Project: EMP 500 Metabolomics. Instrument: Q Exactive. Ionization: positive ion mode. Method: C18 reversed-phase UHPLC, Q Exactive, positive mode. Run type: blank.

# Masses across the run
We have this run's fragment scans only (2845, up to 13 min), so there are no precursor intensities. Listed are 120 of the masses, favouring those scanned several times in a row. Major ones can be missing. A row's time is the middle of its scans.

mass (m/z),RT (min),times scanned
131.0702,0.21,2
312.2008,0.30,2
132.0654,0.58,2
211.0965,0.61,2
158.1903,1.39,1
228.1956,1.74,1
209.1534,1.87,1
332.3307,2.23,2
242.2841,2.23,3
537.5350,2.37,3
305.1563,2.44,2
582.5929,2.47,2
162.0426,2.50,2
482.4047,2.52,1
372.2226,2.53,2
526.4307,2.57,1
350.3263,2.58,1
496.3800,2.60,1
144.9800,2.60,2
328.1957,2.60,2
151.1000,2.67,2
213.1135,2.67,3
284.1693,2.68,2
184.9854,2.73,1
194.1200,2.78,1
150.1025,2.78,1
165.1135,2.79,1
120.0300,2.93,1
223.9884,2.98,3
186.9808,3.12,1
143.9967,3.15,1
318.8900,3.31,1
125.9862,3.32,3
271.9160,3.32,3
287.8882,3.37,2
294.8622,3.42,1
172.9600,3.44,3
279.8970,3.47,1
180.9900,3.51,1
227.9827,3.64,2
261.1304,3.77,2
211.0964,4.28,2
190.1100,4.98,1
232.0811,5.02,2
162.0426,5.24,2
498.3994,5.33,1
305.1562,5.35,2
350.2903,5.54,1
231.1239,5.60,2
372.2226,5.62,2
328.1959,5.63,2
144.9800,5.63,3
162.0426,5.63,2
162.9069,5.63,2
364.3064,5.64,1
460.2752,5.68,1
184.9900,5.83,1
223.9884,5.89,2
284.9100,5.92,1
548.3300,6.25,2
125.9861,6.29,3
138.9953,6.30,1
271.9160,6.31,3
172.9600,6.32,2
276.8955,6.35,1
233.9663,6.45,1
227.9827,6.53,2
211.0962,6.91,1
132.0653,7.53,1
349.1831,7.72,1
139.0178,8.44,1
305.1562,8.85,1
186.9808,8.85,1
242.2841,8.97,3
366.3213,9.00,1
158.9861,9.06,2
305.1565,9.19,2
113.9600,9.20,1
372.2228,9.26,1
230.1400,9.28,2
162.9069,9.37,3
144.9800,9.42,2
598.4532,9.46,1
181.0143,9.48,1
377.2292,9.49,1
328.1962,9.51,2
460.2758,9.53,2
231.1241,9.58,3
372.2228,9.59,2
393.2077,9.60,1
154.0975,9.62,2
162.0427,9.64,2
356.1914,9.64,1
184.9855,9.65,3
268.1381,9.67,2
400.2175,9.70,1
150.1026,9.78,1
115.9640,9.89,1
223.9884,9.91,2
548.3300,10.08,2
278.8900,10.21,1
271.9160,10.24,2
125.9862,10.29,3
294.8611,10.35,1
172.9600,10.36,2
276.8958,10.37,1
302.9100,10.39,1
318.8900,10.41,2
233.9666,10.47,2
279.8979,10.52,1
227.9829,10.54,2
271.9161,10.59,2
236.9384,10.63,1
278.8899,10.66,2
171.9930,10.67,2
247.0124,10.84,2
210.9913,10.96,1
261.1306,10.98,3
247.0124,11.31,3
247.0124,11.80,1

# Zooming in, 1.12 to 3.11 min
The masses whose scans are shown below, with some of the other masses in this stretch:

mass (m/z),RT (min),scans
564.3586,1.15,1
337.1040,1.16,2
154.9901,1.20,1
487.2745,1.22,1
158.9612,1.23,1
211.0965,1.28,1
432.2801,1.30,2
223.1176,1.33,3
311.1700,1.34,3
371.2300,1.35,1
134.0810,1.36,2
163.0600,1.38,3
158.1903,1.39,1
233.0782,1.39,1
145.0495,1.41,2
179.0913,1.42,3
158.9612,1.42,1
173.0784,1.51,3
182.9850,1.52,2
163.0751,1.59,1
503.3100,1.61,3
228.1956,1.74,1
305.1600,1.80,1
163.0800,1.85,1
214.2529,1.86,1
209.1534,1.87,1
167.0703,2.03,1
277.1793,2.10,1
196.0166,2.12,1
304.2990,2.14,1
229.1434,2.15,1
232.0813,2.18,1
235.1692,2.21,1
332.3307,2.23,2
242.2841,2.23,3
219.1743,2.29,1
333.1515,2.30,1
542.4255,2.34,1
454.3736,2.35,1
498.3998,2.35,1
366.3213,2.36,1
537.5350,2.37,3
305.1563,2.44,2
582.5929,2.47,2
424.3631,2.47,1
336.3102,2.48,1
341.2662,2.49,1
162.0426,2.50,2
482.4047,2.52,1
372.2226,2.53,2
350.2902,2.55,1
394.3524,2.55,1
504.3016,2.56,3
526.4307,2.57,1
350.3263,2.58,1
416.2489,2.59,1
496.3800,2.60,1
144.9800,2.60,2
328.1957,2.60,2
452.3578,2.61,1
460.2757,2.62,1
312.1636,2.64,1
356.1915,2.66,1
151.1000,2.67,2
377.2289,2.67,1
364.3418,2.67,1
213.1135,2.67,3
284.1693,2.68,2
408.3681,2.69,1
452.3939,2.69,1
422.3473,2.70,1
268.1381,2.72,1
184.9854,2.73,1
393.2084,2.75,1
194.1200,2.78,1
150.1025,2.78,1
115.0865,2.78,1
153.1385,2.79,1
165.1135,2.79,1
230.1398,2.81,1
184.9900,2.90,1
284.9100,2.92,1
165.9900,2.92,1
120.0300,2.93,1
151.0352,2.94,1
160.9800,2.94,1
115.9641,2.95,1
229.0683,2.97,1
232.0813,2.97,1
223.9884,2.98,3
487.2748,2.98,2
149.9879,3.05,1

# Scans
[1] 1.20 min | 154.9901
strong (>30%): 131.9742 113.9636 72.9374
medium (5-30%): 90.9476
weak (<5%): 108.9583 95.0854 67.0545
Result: Reads as inorganic or metal-containing ion. (p = 0.80)

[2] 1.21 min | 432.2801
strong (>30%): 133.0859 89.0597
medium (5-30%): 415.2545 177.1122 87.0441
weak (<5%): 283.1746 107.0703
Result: Likely Nonaethylene glycol, OCCOCCOCCOCCOCCOCCOCCOCCOCCO (C18H38O10, [M+NH4]+). (p = 0.88).
Assigned peaks: 87.0441 C4H7O2+ | 89.0597 C4H9O2+ | 177.1122 C8H17O4+ | 415.2545 C18H39O10+ (NH3 lost)
Ranked candidates for C18H38O10 [M+NH4]+: Nonaethylene glycol, OCCOCCOCCOCCOCCOCCOCCOCCOCCO: 88% | something else: 12%

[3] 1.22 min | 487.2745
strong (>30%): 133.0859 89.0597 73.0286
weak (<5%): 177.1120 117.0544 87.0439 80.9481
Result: Best ion formula, uncertain: C21H43O12+. (p = 0.54).
Assigned peaks: 73.0286 C3H5O2+ | 89.0597 C4H9O2+
Ranked candidates for C21H42O12 [M+H]+: O=COCCOCCOCCOCCOCCOCCOCCOCCOCCOCCO (in silico): 14% | something else: 86%

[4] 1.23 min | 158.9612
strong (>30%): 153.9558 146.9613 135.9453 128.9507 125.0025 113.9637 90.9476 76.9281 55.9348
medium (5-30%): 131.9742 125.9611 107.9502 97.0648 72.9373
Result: Reads as inorganic or metal-containing ion. (p = 0.80)

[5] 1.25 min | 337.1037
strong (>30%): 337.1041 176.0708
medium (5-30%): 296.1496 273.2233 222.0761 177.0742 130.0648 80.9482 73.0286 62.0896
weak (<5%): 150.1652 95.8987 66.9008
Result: Fragments with one fitting formula: 130.0648 C9H8N+, 73.0286 C3H5O2+. Commonly read as 130.0648 (indole methylene), though other structures fit.

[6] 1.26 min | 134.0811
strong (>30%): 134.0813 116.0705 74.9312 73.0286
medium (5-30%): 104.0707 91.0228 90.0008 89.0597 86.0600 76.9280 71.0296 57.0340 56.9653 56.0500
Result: Mass differences fit H2O to 116.0705, CH2O to 104.0707, CH3NO to 89.0597. Fragments with one fitting formula: 116.0705 C5H10NO2+, 104.0707 C4H10NO2+, 89.0597 C4H9O2+, 86.0600 C4H8NO+, 73.0286 C3H5O2+, 57.0340 C3H5O+, 56.0500 C3H6N+. Commonly read as 89.0597 (polyethylene glycol unit), though other structures fit.

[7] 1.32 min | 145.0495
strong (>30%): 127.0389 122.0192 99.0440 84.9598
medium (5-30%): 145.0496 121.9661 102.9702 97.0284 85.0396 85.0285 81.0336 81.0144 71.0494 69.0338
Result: Best ion formula, uncertain: C6H9O4+. (p = 0.88).
Assigned peaks: 69.0338 C4H5O+ (C2H4O3 lost) | 71.0494 C4H7O+ (C2H2O3 lost) | 81.0336 C5H5O+ (CH2O2 + H2O lost) | 85.0285 C4H5O2+ (C2H4O2 lost) | 97.0284 C5H5O2+ (CH4O2 lost) | 99.0440 C5H7O2+ (CH2O2 lost) | 127.0389 C6H7O3+ (H2O lost) | 145.0496 C6H9O4+ (precursor)

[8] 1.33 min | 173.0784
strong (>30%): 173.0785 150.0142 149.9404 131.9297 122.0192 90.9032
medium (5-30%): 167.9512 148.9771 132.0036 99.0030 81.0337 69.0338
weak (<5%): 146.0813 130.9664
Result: Best ion formula, uncertain: C6H14NaO4+. This scan alone may not settle the call. Much of the strong signal is not assigned to this ion.

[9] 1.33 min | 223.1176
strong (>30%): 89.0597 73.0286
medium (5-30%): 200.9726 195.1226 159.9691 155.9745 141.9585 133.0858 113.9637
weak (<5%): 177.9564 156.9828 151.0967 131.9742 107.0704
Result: [M+H]+ of C9H18O6; a weak lead is 2-[2-[2-(2-hydroxyethoxy)ethoxy]ethoxy]ethyl formate, O=COCCOCCOCCOCCO or something close to it. (p = 0.52). Class: Carboxylic acids and derivatives.
Assigned peaks: 73.0286 C3H5O2+ (C6H14O4 lost) | 89.0597 C4H9O2+ (C5H10O4 lost) | 107.0704 C4H11O3+ (C5H8O3 lost) | 195.1226 C8H19O5+ (CO lost)
Ranked candidates for C9H18O6 [M+H]+: 2-[2-[2-(2-hydroxyethoxy)ethoxy]ethoxy]ethyl formate, O=COCCOCCOCCOCCO: 44% | something else: 56%

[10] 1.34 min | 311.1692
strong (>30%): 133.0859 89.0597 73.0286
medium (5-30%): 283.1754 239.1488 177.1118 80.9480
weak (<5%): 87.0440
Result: Likely O=COCCOCCOCCOCCOCCOCCO (C13H26O8, [M+H]+). (p = 0.71). Class: Carboxylic acids and derivatives.
Assigned peaks: 73.0286 C3H5O2+ | 87.0440 C4H7O2+ | 89.0597 C4H9O2+ | 177.1118 C8H17O4+ (C5H10O4 lost) | 239.1488 C10H23O6+ (C3H4O2 lost) | 283.1754 C12H27O7+ (CO lost)
Ranked candidates for C13H26O8 [M+H]+: O=COCCOCCOCCOCCOCCOCCO: 71% | O=C(O)CCOCCOCCOCCOCCOCCO: 3% | something else: 26%

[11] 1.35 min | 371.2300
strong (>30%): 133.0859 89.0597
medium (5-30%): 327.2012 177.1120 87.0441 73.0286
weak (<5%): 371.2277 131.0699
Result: Tentatively Octaethylene glycol, OCCOCCOCCOCCOCCOCCOCCOCCO (C16H34O9, [M+H]+). (p = 0.66).
Assigned peaks: 73.0286 C3H5O2+ | 87.0441 C4H7O2+ | 89.0597 C4H9O2+ | 177.1120 C8H17O4+ (C8H18O5 lost) | 327.2012 C14H31O8+ (C2H4O lost) | 371.2277 C16H35O9+ (precursor)
Ranked candidates for C16H34O9 [M+H]+: Octaethylene glycol, OCCOCCOCCOCCOCCOCCOCCOCCO: 66% | something else: 34%

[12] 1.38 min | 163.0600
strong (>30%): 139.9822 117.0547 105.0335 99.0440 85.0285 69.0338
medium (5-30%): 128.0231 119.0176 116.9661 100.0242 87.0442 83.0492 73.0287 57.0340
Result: Ion formula C6H11O5+; adduct and structure open. (p = 0.99).
Assigned peaks: 57.0340 C3H5O+ (C3H6O4 lost) | 69.0338 C4H5O+ (C2H6O4 lost) | 73.0287 C3H5O2+ (C3H6O3 lost) | 83.0492 C5H7O+ (CH4O4 lost) | 85.0285 C4H5O2+ (C2H6O3 lost) | 87.0442 C4H7O2+ (C2H4O3 lost) | 99.0440 C5H7O2+ (CH2O2 + H2O lost) | 117.0547 C5H9O3+ (CH2O2 lost)

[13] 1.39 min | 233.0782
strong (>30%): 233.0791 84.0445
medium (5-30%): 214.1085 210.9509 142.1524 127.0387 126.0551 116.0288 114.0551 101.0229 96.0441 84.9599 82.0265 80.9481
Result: Ion formula C11H14NaO4+; adduct and structure open. Another ion of the same compound would help confirm this.

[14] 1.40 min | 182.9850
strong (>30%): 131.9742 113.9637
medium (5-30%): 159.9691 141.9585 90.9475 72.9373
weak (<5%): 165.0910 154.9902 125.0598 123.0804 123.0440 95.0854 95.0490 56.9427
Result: Reads as inorganic or metal-containing ion. (p = 0.80)

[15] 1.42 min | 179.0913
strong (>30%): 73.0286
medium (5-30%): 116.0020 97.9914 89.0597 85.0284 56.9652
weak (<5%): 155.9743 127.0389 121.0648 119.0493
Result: Best ion formula, uncertain: C7H15O5+. (p = 0.63).
Assigned peaks: 73.0286 C3H5O2+ (C4H10O3 lost) | 85.0284 C4H5O2+ | 89.0597 C4H9O2+ (C3H6O3 lost)
Ranked candidates for C7H14O5 [M+H]+: 2-[2-(2-hydroxyethoxy)ethoxy]ethyl formate, O=COCCOCCOCCO: 23% | something else: 77%

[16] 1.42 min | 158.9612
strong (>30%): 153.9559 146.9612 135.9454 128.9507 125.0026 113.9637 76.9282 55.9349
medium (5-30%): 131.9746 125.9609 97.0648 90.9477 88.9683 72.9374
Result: Reads as inorganic or metal-containing ion. (p = 0.80)

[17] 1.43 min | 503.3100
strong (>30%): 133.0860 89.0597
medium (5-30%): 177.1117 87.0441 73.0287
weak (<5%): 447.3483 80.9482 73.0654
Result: Candidate ion formulas, none certain: C28H43N2O6+, score 0.25. Fragments with one fitting formula: 89.0597 C4H9O2+, 87.0441 C4H7O2+, 73.0287 C3H5O2+. Commonly read as 89.0597 (polyethylene glycol unit), though other structures fit.

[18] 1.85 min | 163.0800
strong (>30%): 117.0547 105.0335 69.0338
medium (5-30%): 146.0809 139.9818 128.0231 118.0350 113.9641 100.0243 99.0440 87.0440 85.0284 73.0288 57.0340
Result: Fragments with one fitting formula: 87.0440 C4H7O2+, 73.0288 C3H5O2+, 57.0340 C3H5O+.

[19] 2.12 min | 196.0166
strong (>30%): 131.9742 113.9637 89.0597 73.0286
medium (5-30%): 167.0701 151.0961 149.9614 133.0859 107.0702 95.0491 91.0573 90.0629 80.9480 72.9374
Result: Reads as metal adduct ion. (p = 0.68)

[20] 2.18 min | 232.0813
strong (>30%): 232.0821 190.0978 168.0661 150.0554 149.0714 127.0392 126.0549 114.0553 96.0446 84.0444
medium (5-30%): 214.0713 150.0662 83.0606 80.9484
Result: Best ion formula, uncertain: C9H14NO6+. This spectrum alone may not be enough to confirm it. (p = 0.66).
Assigned peaks: 84.0444 C4H6NO+ (C5H8O5 lost) | 96.0446 C5H6NO+ (C4H8O5 lost) | 114.0553 C5H8NO2+ (C4H6O4 lost) | 126.0549 C6H8NO2+ (C3H6O4 lost) | 127.0392 C6H7O3+ (C3H7NO3 lost) | 150.0554 C8H8NO2+ | 168.0661 C8H10NO3+ (CH2O2 + H2O lost) | 214.0713 C9H12NO5+ (H2O lost) | 232.0821 C9H14NO6+ (precursor)

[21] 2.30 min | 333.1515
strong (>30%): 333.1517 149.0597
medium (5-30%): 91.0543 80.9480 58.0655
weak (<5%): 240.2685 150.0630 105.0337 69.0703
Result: Tentatively O=COCCOCCOCCOCCOCCOCCO (C13H26O8, [M+Na]+). (p = 0.65). Class: Carboxylic acids and derivatives. Another ion of the same compound would help confirm this.
Assigned peaks: 91.0543 C7H7+ | 105.0337 C7H5O+ | 149.0597 C9H9O2+ | 333.1517 C13H26NaO8+ (precursor)

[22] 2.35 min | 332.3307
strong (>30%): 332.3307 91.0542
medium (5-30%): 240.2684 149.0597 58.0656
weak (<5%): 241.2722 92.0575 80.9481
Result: Benzyl-dimethyl-tetradecylammonium, CCCCCCCCCCCCCC[N+](C)(C)Cc1ccccc1 or a close isomer (C23H42N, [M]+). (p = 0.96). Class: Benzene and substituted derivatives.
Assigned peaks: 58.0656 C3H8N+ | 91.0542 C7H7+ | 240.2684 C16H34N+ (C7H8 lost) | 332.3307 C23H42N+ (precursor)
Ranked candidates for C23H42N [M]+: Benzyl-dimethyl-tetradecylammonium, CCCCCCCCCCCCCC[N+](C)(C)Cc1ccccc1: 48% | something else: 52%

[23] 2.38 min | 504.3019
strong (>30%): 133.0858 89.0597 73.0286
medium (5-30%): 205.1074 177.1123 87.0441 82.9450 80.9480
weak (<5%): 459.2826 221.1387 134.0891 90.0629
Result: Ion C21H46NO12+, likely [M+NH4]+ of C21H42O12; structure open. (p = 0.93). Class: Carboxylic acids and derivatives.
Assigned peaks: 73.0286 C3H5O2+ | 87.0441 C4H7O2+ | 89.0597 C4H9O2+ | 177.1123 C8H17O4+ | 205.1074 C9H17O5+

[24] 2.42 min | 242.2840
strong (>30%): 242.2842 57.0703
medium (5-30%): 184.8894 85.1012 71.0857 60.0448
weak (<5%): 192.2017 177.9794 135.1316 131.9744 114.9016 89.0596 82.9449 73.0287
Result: Ion formula C16H36N+; adduct and structure open. (p = 1.00). Class: Organonitrogen compounds.
Assigned peaks: 57.0703 C4H9+ (C12H27N lost) | 71.0857 C5H11+ (C11H25N lost) | 85.1012 C6H13+ (C10H23N lost) | 242.2842 C16H36N+ (precursor)

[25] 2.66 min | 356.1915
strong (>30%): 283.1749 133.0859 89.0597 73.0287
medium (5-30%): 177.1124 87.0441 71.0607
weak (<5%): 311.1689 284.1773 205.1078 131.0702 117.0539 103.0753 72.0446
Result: Ion C14H30NO9+, likely [M+NH4]+ of C14H26O9; structure open. (p = 0.72).
Assigned peaks: 73.0287 C3H5O2+ | 87.0441 C4H7O2+ | 89.0597 C4H9O2+ | 177.1124 C8H17O4+ (C6H13NO5 lost) | 283.1749 C12H27O7+ (C2H3NO2 lost)
Ranked candidates for C14H26O9 [M+NH4]+: O=C(O)CCOCCOCCOCCOCCOCCC(=O)O: 18% | O=COCCOCCOCCOCCOCCOCCOC=O (in silico): 6% | something else: 76%

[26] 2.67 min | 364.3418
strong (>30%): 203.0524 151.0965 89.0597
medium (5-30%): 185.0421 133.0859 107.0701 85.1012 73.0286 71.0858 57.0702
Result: Ion C20H46NO4+, likely [M+NH4]+ of C20H42O4; structure open. (p = 0.91). Class: Organooxygen compounds.
Assigned peaks: 57.0702 C4H9+ | 71.0858 C5H11+ | 73.0286 C3H5O2+ | 85.1012 C6H13+ | 107.0701 C4H11O3+ | 151.0965 C6H15O4+
Ranked candidates for C20H42O4 [M+NH4]+: 2-[2-(2-tetradecoxyethoxy)ethoxy]ethanol, CCCCCCCCCCCCCCOCCOCCOCCO: 53% | something else: 47%

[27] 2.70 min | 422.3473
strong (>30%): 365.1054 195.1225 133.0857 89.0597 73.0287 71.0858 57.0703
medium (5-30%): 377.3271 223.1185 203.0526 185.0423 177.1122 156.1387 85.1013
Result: Ion C22H48NO6+, likely [M+NH4]+ of C22H44O6; structure open. (p = 0.92). Class: Carboxylic acids and derivatives.
Assigned peaks: 57.0703 C4H9+ | 71.0858 C5H11+ | 73.0287 C3H5O2+ | 85.1013 C6H13+ | 156.1387 C9H18NO+ | 195.1225 C8H19O5+ | 223.1185 C9H19O6+ (C13H29N lost) | 377.3271 C21H45O5+ (CH3NO lost)
Ranked candidates for C22H44O6 [M+NH4]+: CCCCCCCCCCCCCOCCOCCOCCOCCOC=O (in silico): 20% | something else: 80%

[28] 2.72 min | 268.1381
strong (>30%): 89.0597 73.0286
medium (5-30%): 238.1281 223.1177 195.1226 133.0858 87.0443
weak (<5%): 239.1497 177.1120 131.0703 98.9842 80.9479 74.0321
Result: Ion C10H22NO7+, likely [M+NH4]+ of C10H18O7; structure open. (p = 0.97).
Assigned peaks: 73.0286 C3H5O2+ (C7H17NO5 lost) | 87.0443 C4H7O2+ (C6H15NO5 lost) | 89.0597 C4H9O2+ (C6H13NO5 lost) | 195.1226 C8H19O5+ (C2H3NO2 lost) | 223.1177 C9H19O6+ (CH3NO lost) | 238.1281 C9H20NO6+ (CH2O lost)
Ranked candidates for C10H18O7 [M+NH4]+: 2-[2-[2-(2-formyloxyethoxy)ethoxy]ethoxy]ethyl formate, O=COCCOCCOCCOCCOC=O: 26% | O=CC(=O)OCCOCCOCCOCCO (in silico): 6% | something else: 68%

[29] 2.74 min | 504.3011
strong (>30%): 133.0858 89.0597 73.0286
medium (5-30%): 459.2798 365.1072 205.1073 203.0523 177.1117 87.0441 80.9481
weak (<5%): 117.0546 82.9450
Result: Ion C21H46NO12+, likely [M+NH4]+ of C21H42O12; structure open. (p = 0.93). Class: Carboxylic acids and derivatives.
Assigned peaks: 73.0286 C3H5O2+ | 87.0441 C4H7O2+ | 89.0597 C4H9O2+ | 177.1117 C8H17O4+ | 205.1073 C9H17O5+ | 459.2798 C20H43O11+ (CH3NO lost)

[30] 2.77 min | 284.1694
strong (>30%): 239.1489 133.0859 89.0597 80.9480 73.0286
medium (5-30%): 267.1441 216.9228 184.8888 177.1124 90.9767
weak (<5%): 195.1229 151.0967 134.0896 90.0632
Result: Ion C11H26NO7+, likely [M+NH4]+ of C11H22O7; structure open. (p = 0.90). Class: Carboxylic acids and derivatives.
Assigned peaks: 73.0286 C3H5O2+ | 89.0597 C4H9O2+ (C7H17NO5 lost) | 151.0967 C6H15O4+ (C5H11NO3 lost) | 177.1124 C8H17O4+ (C3H9NO3 lost) | 239.1489 C10H23O6+ (CH3NO lost) | 267.1441 C11H23O7+ (NH3 lost)
Ranked candidates for C11H22O7 [M+NH4]+: O=COCCOCCOCCOCCOCCO (in silico): 18% | something else: 82%

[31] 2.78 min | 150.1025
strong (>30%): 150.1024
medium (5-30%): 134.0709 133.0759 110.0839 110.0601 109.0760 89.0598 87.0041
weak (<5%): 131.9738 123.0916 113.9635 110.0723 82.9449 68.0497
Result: Ion formula C8H12N3+; adduct and structure open. (p = 1.00).
Assigned peaks: 68.0497 C4H6N+ (C4H6N2 lost) | 109.0760 C6H9N2+ (C2H3N lost) | 110.0723 C5H8N3+ (C3H4 lost) | 123.0916 C7H11N2+ (HCN lost) | 134.0709 C7H8N3+ (CH4 lost) | 150.1024 C8H12N3+ (precursor)

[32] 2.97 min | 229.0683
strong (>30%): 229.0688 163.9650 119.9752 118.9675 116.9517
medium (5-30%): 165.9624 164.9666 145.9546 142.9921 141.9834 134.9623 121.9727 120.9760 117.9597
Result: Reads as inorganic or metal-containing ion. (p = 0.80)

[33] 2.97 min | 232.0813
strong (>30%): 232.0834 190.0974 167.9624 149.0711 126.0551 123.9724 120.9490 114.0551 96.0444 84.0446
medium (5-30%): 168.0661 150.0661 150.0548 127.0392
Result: Best ion formula, uncertain: C9H14NO6+. This spectrum alone may not be enough to confirm it. (p = 0.67).
Assigned peaks: 84.0446 C4H6NO+ (C5H8O5 lost) | 96.0444 C5H6NO+ (C4H8O5 lost) | 114.0551 C5H8NO2+ (C4H6O4 lost) | 126.0551 C6H8NO2+ (C3H6O4 lost) | 127.0392 C6H7O3+ (C3H7NO3 lost) | 150.0548 C8H8NO2+ | 168.0661 C8H10NO3+ (CH2O2 + H2O lost) | 232.0834 C9H14NO6+ (precursor)

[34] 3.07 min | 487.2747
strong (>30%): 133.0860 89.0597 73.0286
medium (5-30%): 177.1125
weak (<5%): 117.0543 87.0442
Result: Best ion formula, uncertain: C21H43O12+. (p = 0.54).
Assigned peaks: 73.0286 C3H5O2+ | 89.0597 C4H9O2+ | 177.1125 C8H17O4+
Ranked candidates for C21H42O12 [M+H]+: O=COCCOCCOCCOCCOCCOCCOCCOCCOCCOCCO (in silico): 14% | something else: 86%

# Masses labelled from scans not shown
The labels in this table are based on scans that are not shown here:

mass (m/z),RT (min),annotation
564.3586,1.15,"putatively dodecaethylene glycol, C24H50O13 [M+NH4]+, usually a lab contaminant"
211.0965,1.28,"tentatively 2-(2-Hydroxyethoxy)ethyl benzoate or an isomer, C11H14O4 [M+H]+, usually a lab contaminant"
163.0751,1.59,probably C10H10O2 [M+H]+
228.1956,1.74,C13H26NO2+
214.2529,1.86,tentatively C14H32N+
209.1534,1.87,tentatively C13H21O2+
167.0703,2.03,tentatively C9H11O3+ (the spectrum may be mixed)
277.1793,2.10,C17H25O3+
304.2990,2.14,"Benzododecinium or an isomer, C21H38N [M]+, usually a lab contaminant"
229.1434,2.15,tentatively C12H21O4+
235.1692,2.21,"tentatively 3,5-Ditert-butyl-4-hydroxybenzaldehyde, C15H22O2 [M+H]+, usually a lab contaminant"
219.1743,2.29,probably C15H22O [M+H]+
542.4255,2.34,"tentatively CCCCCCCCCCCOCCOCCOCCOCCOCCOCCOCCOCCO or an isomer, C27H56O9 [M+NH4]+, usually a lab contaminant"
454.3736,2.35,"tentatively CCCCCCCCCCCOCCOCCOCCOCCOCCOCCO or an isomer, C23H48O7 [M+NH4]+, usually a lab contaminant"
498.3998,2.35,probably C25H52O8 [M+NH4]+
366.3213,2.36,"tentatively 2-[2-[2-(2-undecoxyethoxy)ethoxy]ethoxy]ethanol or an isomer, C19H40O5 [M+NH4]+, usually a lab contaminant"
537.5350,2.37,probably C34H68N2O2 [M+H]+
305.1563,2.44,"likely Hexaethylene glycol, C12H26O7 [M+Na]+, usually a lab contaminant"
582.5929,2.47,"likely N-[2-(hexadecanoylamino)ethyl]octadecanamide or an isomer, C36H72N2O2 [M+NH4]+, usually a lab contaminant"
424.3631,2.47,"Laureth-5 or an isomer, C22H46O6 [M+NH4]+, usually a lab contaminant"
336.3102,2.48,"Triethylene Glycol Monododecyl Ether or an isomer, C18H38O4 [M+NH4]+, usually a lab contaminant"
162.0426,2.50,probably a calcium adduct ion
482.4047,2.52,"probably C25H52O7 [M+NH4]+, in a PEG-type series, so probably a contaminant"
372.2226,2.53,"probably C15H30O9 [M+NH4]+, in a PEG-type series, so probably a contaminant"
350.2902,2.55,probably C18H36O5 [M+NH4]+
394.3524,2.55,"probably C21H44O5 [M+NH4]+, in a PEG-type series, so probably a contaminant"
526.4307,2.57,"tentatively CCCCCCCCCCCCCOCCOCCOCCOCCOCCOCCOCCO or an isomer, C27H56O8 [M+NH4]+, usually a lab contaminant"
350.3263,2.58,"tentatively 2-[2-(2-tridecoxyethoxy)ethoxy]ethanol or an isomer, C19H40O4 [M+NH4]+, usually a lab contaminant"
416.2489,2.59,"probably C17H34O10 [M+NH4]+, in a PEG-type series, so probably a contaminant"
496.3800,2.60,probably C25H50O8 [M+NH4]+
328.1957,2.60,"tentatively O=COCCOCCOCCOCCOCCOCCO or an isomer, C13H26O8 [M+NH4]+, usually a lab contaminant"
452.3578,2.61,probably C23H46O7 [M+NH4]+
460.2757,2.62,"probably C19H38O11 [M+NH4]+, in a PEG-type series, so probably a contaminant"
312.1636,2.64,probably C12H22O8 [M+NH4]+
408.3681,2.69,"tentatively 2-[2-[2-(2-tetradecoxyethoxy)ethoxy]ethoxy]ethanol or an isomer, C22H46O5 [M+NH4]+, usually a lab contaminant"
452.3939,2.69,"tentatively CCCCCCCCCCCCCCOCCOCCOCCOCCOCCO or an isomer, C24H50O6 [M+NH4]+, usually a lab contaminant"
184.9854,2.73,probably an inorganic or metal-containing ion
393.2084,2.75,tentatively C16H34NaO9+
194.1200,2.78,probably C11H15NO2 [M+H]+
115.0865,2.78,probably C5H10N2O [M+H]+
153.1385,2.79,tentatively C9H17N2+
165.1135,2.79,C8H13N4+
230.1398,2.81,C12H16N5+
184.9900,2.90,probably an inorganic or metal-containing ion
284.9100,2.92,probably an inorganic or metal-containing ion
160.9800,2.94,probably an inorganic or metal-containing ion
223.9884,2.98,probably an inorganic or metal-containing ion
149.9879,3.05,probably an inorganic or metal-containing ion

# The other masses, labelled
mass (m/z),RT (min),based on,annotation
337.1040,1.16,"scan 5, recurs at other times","unassigned (perhaps background, or a peak's tail)"
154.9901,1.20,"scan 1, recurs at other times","probably an inorganic or metal-containing ion (perhaps background, or a peak's tail)"
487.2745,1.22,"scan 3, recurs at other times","tentatively C21H43O12+ (perhaps background, or a peak's tail)"
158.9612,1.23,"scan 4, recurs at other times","probably an inorganic or metal-containing ion (perhaps background, or a peak's tail)"
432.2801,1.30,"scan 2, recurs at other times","likely Nonaethylene glycol, C18H38O10 [M+NH4]+, usually a lab contaminant (perhaps background, or a peak's tail)"
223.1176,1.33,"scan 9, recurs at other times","tentatively 2-[2-[2-(2-hydroxyethoxy)ethoxy]ethoxy]ethyl formate or an isomer, C9H18O6 [M+H]+, usually a lab contaminant (perhaps background, or a peak's tail)"
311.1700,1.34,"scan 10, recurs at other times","likely O=COCCOCCOCCOCCOCCOCCO, C13H26O8 [M+H]+, usually a lab contaminant (perhaps background, or a peak's tail)"
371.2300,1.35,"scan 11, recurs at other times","tentatively Octaethylene glycol, C16H34O9 [M+H]+, usually a lab contaminant (perhaps background, or a peak's tail)"
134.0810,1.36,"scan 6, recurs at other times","unassigned (perhaps background, or a peak's tail)"
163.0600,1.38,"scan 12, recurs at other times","C6H11O5+ (perhaps background, or a peak's tail)"
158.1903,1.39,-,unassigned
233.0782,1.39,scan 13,probably C11H14NaO4+
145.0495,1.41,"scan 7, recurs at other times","tentatively C6H9O4+ (perhaps background, or a peak's tail)"
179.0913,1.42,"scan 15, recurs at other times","tentatively C7H15O5+ (perhaps background, or a peak's tail)"
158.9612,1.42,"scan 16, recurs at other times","probably an inorganic or metal-containing ion (perhaps background, or a peak's tail)"
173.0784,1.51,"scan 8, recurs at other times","tentatively C6H14NaO4+ (the spectrum may be mixed) (perhaps background, or a peak's tail)"
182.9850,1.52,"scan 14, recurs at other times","probably an inorganic or metal-containing ion (perhaps background, or a peak's tail)"
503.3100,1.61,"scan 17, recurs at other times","unassigned (perhaps background, or a peak's tail)"
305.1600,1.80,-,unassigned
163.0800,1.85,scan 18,unassigned
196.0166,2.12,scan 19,probably a metal adduct ion
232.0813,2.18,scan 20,tentatively C9H14NO6+
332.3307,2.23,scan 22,"Benzyl-dimethyl-tetradecylammonium or an isomer, C23H42N [M]+, usually a lab contaminant"
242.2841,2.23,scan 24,C16H36N+
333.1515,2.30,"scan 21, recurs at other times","tentatively O=COCCOCCOCCOCCOCCOCCO, C13H26O8 [M+Na]+, usually a lab contaminant (perhaps background, or a peak's tail)"
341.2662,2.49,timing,"probably [M+Na]+ of the molecule that gives 336.3102 (Triethylene Glycol Monododecyl Ether or an isomer), usually a lab contaminant"
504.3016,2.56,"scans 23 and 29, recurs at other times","probably C21H42O12 [M+NH4]+ (perhaps background, or a peak's tail)"
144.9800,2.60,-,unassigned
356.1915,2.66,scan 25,probably C14H26O9 [M+NH4]+
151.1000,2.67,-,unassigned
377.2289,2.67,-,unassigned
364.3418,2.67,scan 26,probably C20H42O4 [M+NH4]+
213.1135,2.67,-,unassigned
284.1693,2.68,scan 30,"probably C11H22O7 [M+NH4]+, in a PEG-type series, so probably a contaminant"
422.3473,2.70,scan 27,probably C22H44O6 [M+NH4]+
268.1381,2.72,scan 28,probably C10H18O7 [M+NH4]+
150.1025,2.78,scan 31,C8H12N3+
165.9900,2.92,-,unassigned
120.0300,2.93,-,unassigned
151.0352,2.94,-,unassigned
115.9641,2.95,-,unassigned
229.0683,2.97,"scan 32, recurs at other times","probably an inorganic or metal-containing ion (perhaps background, or a peak's tail)"
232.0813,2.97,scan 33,tentatively C9H14NO6+
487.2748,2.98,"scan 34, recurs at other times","tentatively C21H43O12+ (perhaps background, or a peak's tail)"

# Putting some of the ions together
- At 2.48 min, 2 masses probably come from one molecule, Triethylene Glycol Monododecyl Ether or an isomer (C18H38O4), usually a lab contaminant: 336.3102 [M+NH4]+ and 341.2662 [M+Na]+.